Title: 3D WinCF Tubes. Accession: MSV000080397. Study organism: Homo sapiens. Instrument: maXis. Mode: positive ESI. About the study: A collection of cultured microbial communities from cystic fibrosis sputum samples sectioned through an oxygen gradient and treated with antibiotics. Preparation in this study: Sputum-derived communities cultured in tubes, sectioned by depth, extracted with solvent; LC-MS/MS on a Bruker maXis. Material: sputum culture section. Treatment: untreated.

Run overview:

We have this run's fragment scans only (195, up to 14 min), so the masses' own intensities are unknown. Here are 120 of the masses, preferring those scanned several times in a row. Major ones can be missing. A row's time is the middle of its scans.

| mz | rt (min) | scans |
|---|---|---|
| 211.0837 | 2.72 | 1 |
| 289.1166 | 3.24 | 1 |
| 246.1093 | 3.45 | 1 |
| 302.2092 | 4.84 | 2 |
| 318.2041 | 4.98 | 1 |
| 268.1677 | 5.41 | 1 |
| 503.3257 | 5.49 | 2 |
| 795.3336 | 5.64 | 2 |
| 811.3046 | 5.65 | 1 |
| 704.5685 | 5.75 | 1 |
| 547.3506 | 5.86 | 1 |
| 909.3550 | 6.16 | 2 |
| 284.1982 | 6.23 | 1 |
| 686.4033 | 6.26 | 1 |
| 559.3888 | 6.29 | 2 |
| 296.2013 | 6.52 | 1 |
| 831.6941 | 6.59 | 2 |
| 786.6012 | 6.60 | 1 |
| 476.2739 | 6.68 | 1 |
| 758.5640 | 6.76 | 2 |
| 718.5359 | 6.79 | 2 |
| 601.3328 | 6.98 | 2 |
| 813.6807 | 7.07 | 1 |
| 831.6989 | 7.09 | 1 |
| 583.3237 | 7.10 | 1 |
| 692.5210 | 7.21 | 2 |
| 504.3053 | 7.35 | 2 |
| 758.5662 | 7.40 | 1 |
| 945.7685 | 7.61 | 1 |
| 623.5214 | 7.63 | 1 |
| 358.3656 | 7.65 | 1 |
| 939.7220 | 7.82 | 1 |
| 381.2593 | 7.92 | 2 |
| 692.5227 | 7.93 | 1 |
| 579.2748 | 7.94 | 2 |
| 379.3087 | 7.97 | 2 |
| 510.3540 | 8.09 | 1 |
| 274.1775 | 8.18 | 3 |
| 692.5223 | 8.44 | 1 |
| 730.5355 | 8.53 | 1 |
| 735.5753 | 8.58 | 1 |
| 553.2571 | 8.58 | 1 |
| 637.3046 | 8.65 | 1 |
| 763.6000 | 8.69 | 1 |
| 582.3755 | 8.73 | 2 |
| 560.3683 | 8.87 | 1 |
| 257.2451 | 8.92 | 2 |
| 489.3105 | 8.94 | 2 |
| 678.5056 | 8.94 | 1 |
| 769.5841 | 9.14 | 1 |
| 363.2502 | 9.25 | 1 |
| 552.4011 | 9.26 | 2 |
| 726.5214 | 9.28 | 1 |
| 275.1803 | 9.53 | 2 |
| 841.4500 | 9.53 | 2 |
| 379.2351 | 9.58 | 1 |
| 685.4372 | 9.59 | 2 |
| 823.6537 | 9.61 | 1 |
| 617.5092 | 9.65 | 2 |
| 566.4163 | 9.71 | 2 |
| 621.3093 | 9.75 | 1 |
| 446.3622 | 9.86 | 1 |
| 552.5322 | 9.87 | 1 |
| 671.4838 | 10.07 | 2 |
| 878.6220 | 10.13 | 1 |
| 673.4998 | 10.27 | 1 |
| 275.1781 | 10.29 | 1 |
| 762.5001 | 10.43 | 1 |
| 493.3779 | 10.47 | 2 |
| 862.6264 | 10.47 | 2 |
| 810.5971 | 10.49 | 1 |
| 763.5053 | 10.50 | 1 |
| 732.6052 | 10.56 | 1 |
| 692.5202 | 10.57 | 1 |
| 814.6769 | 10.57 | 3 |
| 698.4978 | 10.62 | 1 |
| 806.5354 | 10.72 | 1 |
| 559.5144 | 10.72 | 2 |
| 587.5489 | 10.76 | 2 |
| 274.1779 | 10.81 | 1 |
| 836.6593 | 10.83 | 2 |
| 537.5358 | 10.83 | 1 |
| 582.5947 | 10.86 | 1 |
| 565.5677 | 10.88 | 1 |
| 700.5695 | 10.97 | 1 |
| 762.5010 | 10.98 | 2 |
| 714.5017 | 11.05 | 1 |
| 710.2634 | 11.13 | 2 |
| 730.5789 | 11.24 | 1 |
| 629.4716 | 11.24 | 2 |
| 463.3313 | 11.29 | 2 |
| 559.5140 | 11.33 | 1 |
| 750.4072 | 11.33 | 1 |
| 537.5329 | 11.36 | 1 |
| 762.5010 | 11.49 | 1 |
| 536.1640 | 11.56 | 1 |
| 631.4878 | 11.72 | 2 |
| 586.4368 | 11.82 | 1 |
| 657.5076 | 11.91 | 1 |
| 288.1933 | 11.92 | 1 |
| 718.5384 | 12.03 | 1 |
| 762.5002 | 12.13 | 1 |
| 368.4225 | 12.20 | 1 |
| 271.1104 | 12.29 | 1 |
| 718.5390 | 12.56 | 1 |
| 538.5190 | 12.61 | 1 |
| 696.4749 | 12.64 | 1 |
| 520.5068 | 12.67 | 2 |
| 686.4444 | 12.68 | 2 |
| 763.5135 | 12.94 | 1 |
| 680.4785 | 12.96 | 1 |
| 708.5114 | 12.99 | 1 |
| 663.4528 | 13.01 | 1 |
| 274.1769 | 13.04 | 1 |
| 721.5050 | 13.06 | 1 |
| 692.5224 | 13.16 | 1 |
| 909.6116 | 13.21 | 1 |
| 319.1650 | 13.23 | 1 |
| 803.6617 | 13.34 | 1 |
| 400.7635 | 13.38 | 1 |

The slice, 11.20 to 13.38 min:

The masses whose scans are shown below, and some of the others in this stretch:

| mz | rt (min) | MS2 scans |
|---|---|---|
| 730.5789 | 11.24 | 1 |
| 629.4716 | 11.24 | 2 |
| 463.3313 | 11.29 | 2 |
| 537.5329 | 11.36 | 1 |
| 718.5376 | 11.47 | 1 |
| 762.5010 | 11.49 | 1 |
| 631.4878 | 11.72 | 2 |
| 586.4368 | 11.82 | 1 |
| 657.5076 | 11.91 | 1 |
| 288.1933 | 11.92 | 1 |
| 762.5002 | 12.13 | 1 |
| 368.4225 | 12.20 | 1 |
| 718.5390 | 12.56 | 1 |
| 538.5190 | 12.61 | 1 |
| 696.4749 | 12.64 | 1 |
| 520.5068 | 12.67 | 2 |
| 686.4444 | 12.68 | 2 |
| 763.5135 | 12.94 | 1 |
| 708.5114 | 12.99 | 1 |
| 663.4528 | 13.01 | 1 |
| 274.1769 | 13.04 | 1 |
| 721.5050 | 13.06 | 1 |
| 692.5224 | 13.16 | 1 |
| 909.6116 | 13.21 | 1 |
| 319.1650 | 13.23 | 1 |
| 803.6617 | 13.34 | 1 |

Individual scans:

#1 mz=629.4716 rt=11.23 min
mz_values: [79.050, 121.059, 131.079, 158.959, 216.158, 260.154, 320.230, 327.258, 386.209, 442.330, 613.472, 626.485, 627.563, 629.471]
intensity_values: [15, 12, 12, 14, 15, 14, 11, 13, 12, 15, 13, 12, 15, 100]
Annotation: Ion formula probably C37H66NaO6+. This ion alone may not settle the call.

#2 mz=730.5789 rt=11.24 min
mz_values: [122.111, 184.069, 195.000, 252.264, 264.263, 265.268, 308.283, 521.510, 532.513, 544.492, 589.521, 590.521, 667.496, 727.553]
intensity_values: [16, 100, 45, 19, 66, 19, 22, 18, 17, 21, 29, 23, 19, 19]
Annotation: Formula: undetermined. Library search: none.

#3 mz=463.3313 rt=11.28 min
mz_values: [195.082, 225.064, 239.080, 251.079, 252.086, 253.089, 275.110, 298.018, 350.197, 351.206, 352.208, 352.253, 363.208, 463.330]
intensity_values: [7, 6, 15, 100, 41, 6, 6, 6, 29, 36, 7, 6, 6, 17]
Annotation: Tentatively 1,4-bis(octylamino)anthracene-9,10-dione, CCCCCCCCNc1ccc(NCCCCCCCC)c2c1C(=O)c1ccccc1C2=O or a related isomer (C30H42N2O2, [M+H]+). (p = 0.52).
Peaks:
225.064 = C13H9N2O2+
239.080 = C14H11N2O2+
251.079 = C15H11N2O2+
351.206 = C22H27N2O2+
363.208 = C23H27N2O2+
463.330 = C30H43N2O2+ (precursor)

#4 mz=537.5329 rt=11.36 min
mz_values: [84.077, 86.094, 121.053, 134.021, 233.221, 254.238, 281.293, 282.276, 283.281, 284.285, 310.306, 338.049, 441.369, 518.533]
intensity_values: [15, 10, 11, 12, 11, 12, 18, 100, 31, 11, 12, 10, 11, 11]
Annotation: Ion formula probably C34H69N2O2+. This scan alone may not settle the call.

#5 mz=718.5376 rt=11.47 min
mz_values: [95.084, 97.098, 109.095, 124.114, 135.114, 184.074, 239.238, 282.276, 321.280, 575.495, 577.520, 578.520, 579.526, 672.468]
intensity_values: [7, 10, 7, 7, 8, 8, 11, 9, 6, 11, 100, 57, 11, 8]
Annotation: Composition C39H77NO8P+; not identified further. (p = 0.99).
Peaks:
95.084 = C7H11+
239.238 = C16H31O+
282.276 = C18H36NO+
321.280 = C21H37O2+
577.520 = C37H69O4+
578.520 = C33H73NO4P+

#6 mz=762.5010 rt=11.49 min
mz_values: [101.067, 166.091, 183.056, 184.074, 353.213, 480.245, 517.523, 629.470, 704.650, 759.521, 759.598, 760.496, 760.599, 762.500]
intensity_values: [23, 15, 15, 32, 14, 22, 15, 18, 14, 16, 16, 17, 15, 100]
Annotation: Ion formula probably C41H74NNaO8P+. This ion alone may not settle the call.

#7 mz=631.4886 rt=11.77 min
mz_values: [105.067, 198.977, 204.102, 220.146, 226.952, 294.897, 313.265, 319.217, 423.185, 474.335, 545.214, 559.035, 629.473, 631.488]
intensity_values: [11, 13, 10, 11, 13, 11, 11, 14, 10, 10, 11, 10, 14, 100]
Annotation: Ion formula probably C39H67O6+. This scan alone may not settle the call.

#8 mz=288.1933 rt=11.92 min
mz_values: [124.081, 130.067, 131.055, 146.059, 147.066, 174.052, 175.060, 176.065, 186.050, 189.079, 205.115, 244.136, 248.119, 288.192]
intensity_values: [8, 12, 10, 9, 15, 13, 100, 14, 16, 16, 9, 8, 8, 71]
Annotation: Composition C18H26NO2+; not identified further. This scan alone may not settle the call. Much of the strong signal is not assigned to this ion.

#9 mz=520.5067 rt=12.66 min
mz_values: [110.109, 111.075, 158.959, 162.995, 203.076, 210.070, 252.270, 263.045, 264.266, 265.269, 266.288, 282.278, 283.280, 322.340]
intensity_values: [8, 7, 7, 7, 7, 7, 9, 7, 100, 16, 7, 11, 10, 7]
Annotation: ceramide; Cer 18:1;O2/16:0; C34H67NO3; [M+H-H2O]+.
Peaks:
264.266 = C18H34N+
282.278 = C18H36NO+

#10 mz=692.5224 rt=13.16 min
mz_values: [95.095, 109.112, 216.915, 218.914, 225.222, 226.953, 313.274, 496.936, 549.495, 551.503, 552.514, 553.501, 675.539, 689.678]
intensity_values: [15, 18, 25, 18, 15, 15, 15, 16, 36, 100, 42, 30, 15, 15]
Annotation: Ion formula probably C37H75NO8P+.

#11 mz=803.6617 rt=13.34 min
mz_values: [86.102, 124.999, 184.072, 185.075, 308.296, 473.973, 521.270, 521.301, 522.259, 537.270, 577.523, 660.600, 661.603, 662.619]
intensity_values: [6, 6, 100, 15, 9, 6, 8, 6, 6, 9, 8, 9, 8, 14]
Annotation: Ion C45H92N2O7P+, likely [M+NH4]+ of C45H88NO7P; structure open. (p = 0.75). Class: Glycerophospholipids.
Peaks:
308.296 = C20H38NO+
660.600 = C39H83NO4P+
662.619 = C39H85NO4P+

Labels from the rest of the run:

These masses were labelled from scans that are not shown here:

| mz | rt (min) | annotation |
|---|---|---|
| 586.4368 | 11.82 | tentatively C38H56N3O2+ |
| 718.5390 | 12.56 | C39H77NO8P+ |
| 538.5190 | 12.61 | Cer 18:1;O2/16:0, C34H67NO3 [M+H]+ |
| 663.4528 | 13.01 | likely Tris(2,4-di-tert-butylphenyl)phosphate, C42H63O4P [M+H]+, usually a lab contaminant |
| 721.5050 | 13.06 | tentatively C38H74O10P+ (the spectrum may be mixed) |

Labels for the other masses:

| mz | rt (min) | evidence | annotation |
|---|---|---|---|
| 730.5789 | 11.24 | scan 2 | unknown |
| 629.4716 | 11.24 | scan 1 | tentatively C37H66NaO6+ |
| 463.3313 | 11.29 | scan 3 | tentatively 1,4-bis(octylamino)anthracene-9,10-dione or an isomer, C30H42N2O2 [M+H]+, usually a lab contaminant |
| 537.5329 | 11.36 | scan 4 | tentatively C34H69N2O2+ |
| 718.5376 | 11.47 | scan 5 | C39H77NO8P+ |
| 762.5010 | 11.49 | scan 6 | tentatively C41H74NNaO8P+ |
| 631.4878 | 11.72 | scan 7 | tentatively C39H67O6+ |
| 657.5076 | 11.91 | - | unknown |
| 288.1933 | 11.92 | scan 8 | probably C18H26NO2+ (the spectrum may be mixed) |
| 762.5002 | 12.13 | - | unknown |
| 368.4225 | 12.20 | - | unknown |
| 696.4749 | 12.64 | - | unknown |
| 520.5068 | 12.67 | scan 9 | Cer 18:1;O2/16:0, C34H67NO3 [M+H-H2O]+ |
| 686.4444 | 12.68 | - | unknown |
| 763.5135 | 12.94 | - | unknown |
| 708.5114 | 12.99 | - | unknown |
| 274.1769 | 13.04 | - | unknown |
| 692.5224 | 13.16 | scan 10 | tentatively C37H75NO8P+ |
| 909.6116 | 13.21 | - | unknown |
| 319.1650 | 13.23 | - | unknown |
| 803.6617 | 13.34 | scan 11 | probably C45H88NO7P [M+NH4]+ |